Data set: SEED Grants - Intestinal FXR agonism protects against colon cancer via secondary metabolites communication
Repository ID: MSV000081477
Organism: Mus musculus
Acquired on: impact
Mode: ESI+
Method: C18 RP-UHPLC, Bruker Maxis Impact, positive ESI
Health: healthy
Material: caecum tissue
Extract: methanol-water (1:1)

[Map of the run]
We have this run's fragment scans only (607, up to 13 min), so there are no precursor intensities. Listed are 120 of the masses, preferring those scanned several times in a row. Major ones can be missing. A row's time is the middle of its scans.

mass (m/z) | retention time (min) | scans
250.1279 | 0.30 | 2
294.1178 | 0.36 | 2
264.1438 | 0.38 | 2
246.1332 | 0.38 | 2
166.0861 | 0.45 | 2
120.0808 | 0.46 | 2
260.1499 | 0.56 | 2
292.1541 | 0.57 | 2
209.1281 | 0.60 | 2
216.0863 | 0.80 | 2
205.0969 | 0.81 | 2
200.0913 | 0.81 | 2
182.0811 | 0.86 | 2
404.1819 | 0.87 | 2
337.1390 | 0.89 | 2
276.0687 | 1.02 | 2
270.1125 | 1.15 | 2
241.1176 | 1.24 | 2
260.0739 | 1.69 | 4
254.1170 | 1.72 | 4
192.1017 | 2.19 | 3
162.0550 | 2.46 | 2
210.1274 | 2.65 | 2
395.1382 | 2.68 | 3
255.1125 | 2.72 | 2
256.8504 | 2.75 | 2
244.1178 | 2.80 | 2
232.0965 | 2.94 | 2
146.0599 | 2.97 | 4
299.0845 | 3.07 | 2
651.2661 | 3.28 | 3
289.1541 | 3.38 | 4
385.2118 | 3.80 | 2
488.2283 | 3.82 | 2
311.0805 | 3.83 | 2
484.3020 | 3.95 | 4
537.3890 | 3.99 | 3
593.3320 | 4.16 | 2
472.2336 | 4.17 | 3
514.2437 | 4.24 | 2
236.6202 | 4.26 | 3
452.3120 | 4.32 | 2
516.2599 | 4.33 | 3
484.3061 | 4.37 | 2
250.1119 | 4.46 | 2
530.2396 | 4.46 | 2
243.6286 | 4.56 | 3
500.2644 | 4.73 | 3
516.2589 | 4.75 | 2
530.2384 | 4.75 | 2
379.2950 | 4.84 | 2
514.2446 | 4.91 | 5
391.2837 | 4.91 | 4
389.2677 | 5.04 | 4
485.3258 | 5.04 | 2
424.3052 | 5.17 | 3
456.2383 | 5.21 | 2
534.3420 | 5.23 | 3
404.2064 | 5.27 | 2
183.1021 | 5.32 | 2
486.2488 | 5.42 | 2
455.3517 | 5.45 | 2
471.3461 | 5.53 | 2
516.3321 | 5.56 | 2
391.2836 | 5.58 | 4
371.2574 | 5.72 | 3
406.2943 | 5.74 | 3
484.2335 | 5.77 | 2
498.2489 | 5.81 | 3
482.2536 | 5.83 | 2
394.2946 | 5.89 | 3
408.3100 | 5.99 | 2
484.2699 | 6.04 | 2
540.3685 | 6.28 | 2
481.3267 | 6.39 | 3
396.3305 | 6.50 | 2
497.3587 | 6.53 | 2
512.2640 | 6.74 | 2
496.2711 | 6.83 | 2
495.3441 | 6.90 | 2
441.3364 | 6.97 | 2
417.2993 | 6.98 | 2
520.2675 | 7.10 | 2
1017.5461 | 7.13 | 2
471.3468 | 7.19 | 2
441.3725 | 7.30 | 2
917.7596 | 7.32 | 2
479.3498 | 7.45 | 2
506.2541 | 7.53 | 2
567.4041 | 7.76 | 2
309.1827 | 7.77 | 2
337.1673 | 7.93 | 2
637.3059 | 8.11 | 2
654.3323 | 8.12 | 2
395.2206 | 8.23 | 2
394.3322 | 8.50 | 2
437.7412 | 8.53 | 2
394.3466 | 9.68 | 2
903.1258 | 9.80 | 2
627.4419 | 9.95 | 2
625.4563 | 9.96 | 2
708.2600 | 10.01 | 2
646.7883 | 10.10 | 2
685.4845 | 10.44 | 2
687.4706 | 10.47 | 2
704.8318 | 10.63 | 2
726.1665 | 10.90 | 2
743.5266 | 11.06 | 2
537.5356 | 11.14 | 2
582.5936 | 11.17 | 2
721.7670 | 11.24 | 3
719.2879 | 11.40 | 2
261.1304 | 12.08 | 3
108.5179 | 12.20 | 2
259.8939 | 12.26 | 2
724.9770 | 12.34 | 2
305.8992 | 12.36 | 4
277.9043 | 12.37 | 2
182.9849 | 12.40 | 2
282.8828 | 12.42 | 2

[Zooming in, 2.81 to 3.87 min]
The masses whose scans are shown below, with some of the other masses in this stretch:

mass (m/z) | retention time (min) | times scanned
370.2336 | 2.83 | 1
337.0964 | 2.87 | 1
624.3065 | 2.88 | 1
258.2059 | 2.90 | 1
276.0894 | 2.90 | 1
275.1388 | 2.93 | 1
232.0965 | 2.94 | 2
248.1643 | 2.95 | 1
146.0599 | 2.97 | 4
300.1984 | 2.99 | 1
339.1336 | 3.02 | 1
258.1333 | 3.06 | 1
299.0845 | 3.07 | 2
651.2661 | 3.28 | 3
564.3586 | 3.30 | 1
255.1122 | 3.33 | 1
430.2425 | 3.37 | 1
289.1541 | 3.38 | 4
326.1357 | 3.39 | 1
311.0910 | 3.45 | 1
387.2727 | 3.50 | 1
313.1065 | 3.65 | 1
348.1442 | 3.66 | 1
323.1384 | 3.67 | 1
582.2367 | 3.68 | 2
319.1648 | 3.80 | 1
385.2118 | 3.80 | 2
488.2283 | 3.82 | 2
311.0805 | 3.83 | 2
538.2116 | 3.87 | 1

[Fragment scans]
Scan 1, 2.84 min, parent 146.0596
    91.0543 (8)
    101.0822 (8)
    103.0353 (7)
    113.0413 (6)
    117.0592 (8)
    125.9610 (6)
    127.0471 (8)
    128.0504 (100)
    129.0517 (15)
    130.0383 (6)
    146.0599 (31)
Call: Composition C9H8NO+; not identified further. This scan alone may not settle the call.

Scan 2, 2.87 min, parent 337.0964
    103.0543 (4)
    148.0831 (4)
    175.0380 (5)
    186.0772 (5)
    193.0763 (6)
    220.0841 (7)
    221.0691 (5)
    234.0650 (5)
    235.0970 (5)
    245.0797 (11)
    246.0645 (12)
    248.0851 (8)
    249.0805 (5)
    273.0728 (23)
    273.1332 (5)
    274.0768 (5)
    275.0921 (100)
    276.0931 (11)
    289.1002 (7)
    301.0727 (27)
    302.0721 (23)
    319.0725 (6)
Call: Ranked ion formulas (unconfirmed): C14H17N4O4S+ 0.14. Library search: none.

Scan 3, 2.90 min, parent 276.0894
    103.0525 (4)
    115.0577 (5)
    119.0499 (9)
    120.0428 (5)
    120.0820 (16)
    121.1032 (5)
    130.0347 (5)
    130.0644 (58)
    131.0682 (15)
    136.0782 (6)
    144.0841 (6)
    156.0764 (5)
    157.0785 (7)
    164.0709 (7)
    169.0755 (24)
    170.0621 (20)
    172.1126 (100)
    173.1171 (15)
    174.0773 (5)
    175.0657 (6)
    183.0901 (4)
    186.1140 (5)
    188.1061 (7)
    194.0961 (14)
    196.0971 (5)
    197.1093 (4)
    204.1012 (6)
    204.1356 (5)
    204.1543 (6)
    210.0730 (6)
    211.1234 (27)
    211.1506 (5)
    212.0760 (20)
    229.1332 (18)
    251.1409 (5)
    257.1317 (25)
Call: Ranked ion formulas (unconfirmed): C14H15ClN3O+ 0.60. If right, neutral C14H14ClN3O, [M+H]+. Assuming C14H15ClN3O+: assigned ions: 211.1234 C14H15N2+, 194.0961 C14H12N+, 188.1061 C12H14NO+, 172.1126 C12H14N+, 169.0755 C11H9N2+, 130.0644 C9H8N+, 119.0499 C8H7O+. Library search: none.

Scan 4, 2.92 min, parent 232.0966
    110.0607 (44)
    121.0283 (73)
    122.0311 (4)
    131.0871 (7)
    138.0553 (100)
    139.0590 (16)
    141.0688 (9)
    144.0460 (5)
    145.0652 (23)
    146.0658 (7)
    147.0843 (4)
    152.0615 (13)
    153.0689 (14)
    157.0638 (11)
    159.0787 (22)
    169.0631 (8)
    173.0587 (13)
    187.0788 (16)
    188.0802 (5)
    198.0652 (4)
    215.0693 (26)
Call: Ion C13H14NO3+, likely [M+H]+ of C13H13NO3; structure open. (p = 0.95).
Chance of each structure for C13H13NO3 [M+H]+:
- O=C1NCCC=C1CC(=O)c1ccc(O)cc1: 33%
- O=C1OC(c2ccc(O)cc2)C2=C1NCCC2: 3%
- other: 64%
Annotated peaks:
- 215.0693 = C13H11O3+
- 173.0587 = C11H9O2+
- 157.0638 = C11H9O+
- 153.0689 = C12H9+
- 152.0615 = C12H8+•
- 145.0652 = C10H9O+
- 141.0688 = C11H9+
- 138.0553 = C7H8NO2+
- 121.0283 = C7H5O2+
- 110.0607 = C6H8NO+

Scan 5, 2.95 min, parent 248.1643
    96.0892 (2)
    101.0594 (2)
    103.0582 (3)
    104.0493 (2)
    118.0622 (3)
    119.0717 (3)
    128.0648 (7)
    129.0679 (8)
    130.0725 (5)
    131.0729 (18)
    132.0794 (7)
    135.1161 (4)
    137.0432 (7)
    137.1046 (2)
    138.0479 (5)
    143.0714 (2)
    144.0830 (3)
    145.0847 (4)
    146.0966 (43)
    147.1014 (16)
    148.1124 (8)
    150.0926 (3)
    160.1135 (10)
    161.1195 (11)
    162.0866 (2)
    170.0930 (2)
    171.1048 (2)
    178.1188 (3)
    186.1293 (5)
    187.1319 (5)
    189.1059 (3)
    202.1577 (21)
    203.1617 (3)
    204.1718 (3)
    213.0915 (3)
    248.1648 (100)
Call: Ion C15H22NO2+, likely [M+H]+ of C15H21NO2; structure open. (p = 0.84).
Annotated peaks:
- 248.1648 = C15H22NO2+ precursor
- 202.1577 = C14H20N+
- 161.1195 = C11H15N+•
- 148.1124 = C10H14N+
- 146.0966 = C10H12N+
- 135.1161 = C10H15+
- 131.0729 = C9H9N+•
- 104.0493 = C7H6N+
- 101.0594 = C5H9O2+

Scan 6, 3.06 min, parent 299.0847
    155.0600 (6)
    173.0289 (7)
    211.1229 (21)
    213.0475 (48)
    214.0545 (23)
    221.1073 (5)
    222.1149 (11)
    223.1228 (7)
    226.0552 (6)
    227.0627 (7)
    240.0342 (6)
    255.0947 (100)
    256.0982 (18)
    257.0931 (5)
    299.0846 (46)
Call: Ion formula probably C16H15N2O2S+. (p = 0.72).
Annotated peaks:
- 299.0846 = C16H15N2O2S+ precursor
- 255.0947 = C15H15N2S+
- 227.0627 = C13H11N2S+
- 223.1228 = C15H15N2+
- 222.1149 = C15H14N2+•
- 221.1073 = C15H13N2+
- 214.0545 = C12H10N2S+•
- 213.0475 = C12H9N2S+
- 211.1229 = C14H15N2+
- 155.0600 = C10H7N2+

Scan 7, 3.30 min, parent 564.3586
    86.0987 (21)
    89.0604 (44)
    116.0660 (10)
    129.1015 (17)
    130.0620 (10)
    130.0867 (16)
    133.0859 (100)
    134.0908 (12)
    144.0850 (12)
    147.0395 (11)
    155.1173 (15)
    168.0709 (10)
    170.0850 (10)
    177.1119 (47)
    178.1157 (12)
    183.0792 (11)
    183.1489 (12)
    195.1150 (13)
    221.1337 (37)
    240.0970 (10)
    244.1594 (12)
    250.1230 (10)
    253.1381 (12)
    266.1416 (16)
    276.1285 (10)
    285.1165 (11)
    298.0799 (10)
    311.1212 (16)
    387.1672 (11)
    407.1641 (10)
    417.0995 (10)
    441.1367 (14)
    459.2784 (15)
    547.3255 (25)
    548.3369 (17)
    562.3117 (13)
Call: Likely dodecaethylene glycol, OCCOCCOCCOCCOCCOCCOCCOCCOCCOCCOCCOCCO (C24H50O13, [M+NH4]+).

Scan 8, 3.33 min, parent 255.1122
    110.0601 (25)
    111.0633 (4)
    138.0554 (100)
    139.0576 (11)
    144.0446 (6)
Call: Ion C15H15N2O2+, likely [M+H]+ of C15H14N2O2; structure open. (p = 0.96). Class: Indoles and derivatives.
Chance of each structure for C15H14N2O2 [M+H]+:
- O=C1NCCC=C1CC(=O)c1c[nH]c2ccccc12: 9%
- Cn1cc(O)c(=O)cc1Cn1cc2ccccc2c1 (in silico): 4%
- other: 87%
Annotated peaks:
- 144.0446 = C9H6NO+
- 138.0554 = C7H8NO2+
- 110.0601 = C6H8NO+

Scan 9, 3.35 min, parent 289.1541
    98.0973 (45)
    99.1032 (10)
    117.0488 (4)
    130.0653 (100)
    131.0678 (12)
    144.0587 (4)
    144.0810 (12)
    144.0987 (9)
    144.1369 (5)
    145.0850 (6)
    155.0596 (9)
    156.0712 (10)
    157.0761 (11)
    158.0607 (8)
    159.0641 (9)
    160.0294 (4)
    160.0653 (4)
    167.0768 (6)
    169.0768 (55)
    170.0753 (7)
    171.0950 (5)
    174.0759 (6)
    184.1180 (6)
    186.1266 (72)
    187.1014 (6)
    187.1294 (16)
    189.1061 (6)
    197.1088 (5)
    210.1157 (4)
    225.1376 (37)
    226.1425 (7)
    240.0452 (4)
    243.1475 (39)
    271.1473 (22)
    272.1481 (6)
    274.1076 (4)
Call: Ion C16H21N2O3+, likely [M+H]+ of C16H20N2O3; structure open. This scan alone may not settle the call. (p = 0.85).
Chance of each structure for C16H20N2O3 [M+H]+:
- 2-[(2-indol-1-ylacetyl)amino]-4-methylpentanoic acid, CC(C)CC(NC(=O)Cn1ccc2ccccc21)C(=O)O: 13%
- Indole-3-acetyl-L-leucine, CC(C)CC(NC(=O)Cc1c[nH]c2ccccc12)C(=O)O: 4%
- 2-(3-indol-1-ylpropanoylamino)-3-methylbutanoic acid, CC(C)C(NC(=O)CCn1ccc2ccccc21)C(=O)O: 3%
- N-(2-methylbutanoyl)-tryptophan, CCC(C)C(=O)NC(Cc1c[nH]c2ccccc12)C(=O)O: 3%
- other: 77%
Annotated peaks:
- 225.1376 = C15H17N2+
- 186.1266 = C13H16N+
- 158.0607 = C10H8NO+
- 157.0761 = C10H9N2+
- 155.0596 = C10H7N2+
- 144.0810 = C10H10N+
- 130.0653 = C9H8N+

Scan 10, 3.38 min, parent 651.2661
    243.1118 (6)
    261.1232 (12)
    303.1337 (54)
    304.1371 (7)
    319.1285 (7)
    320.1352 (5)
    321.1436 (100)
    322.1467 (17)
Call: Ion formula probably C33H39N4O10+. (p = 0.64).
Annotated peaks:
- 321.1436 = C16H21N2O5+
- 320.1352 = C13H22NO8+
- 319.1285 = C16H19N2O5+
- 303.1337 = C16H19N2O4+
- 261.1232 = C14H17N2O3+
- 243.1118 = C14H15N2O2+

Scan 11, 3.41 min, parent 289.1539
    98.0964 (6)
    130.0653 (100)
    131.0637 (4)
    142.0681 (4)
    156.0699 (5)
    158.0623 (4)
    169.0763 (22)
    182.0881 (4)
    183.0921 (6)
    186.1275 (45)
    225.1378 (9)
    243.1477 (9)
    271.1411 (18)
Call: Ion C16H21N2O3+, likely [M+H]+ of C16H20N2O3; structure open. (p = 0.96). Class: Carboxylic acids and derivatives.
Annotated peaks:
- 243.1477 = C15H19N2O+
- 225.1378 = C15H17N2+
- 186.1275 = C13H16N+
- 183.0921 = C12H11N2+
- 169.0763 = C11H9N2+
- 130.0653 = C9H8N+
- 98.0964 = C6H12N+

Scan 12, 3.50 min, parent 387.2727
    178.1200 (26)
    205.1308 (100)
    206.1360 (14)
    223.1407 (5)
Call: Composition C20H36N4NaO2+; not identified further. (p = 0.98).
Annotated peaks:
- 223.1407 = C10H20N2NaO2+
- 205.1308 = C10H18N2NaO+
- 178.1200 = C9H17NNaO+

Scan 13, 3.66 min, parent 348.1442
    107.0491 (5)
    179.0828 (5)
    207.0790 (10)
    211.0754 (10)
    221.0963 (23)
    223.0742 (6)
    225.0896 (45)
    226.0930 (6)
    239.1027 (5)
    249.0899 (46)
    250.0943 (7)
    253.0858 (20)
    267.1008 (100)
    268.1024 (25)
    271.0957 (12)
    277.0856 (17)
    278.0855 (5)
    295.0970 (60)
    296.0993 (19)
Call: Ion C18H22NO6+, likely [M+NH4]+ of C18H18O6; structure open. (p = 0.97).
Annotated peaks:
- 295.0970 = C18H15O4+
- 277.0856 = C18H13O3+
- 271.0957 = C16H15O4+
- 267.1008 = C17H15O3+
- 253.0858 = C16H13O3+
- 249.0899 = C17H13O2+
- 225.0896 = C15H13O2+
- 223.0742 = C15H11O2+
- 221.0963 = C16H13O+
- 211.0754 = C14H11O2+
- 207.0790 = C15H11O+
- 107.0491 = C7H7O+

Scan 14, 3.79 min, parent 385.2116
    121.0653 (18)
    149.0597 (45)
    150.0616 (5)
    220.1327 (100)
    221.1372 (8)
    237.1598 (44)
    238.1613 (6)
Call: Composition C22H29N2O4+; not identified further. (p = 0.99).
Annotated peaks:
- 237.1598 = C13H21N2O2+
- 220.1327 = C13H18NO2+
- 149.0597 = C9H9O2+
- 121.0653 = C8H9O+

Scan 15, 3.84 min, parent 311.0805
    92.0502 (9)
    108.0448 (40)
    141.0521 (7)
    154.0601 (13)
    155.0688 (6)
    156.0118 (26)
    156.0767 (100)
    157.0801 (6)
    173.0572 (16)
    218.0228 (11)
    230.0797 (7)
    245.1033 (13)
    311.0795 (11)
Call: Likely Sulfadimethoxine, COc1cc(NS(=O)(=O)c2ccc(N)cc2)nc(OC)n1 (C12H14N4O4S, [M+H]+). (p = 0.78). Class: Benzene and substituted derivatives.
Chance of each structure for C12H14N4O4S [M+H]+:
- Sulfadimethoxine, COc1cc(NS(=O)(=O)c2ccc(N)cc2)nc(OC)n1: 78%
- sulphamoprine, COc1cc(OC)nc(NS(=O)(=O)c2ccc(N)cc2)n1: 9%
- Sulfadoxine, COc1ncnc(NS(=O)(=O)c2ccc(N)cc2)c1OC: 5%
- other: 8%
Annotated peaks:
- 311.0795 = C12H15N4O4S+ precursor
- 245.1033 = C12H13N4O2+
- 218.0228 = C6H8N3O4S+ from *S(=O)(=O)Nc1cc(OC)nc(OC)n1
- 173.0572 = C9H7N3O+•
- 156.0767 = C6H10N3O2+ from *Nc1cc(OC)nc(OC)n1
- 156.0118 = C6H6NO2S+ from *S(=O)(=O)c1ccc(N)cc1
- 154.0601 = C6H8N3O2+ from *Nc1cc(OC)nc(OC)n1
- 108.0448 = C6H6NO+
- 92.0502 = C6H6N+ from *c1ccc(N)cc1

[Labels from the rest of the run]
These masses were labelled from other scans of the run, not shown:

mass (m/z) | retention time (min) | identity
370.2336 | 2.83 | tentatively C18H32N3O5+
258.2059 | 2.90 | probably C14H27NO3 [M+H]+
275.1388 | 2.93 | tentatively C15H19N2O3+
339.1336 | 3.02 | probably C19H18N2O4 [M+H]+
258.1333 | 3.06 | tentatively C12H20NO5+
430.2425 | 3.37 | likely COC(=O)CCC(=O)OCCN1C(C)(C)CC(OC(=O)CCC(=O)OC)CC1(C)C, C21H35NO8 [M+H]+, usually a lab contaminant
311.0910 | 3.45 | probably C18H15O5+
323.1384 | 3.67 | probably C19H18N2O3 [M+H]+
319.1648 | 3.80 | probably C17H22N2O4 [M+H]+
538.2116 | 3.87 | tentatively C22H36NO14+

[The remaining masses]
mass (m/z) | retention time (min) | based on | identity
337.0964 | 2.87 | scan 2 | unknown
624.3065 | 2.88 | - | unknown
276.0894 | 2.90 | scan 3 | unknown
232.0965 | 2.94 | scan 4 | probably C13H13NO3 [M+H]+
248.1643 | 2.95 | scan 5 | probably C15H21NO2 [M+H]+
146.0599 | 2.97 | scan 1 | probably C9H8NO+
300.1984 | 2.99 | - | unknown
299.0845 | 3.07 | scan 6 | tentatively C16H15N2O2S+
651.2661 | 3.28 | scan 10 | tentatively C33H39N4O10+
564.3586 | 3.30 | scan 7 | likely dodecaethylene glycol, C24H50O13 [M+NH4]+, usually a lab contaminant
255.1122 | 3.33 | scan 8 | probably C15H14N2O2 [M+H]+
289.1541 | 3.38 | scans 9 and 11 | probably C16H20N2O3 [M+H]+
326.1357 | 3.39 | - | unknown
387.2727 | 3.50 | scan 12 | C20H36N4NaO2+
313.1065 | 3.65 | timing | probably [M+H-H2O]+ of the molecule that gives 348.1442 (C18H18O6)
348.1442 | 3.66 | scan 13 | probably C18H18O6 [M+NH4]+
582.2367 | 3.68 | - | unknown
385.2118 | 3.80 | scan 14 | C22H29N2O4+
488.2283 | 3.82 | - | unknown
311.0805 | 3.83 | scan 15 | likely Sulfadimethoxine, C12H14N4O4S [M+H]+, often an added standard

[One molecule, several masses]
- At 3.66 min, 2 masses probably come from one molecule, C18H18O6: 348.1442 [M+NH4]+ and 313.1065 [M+H-H2O]+.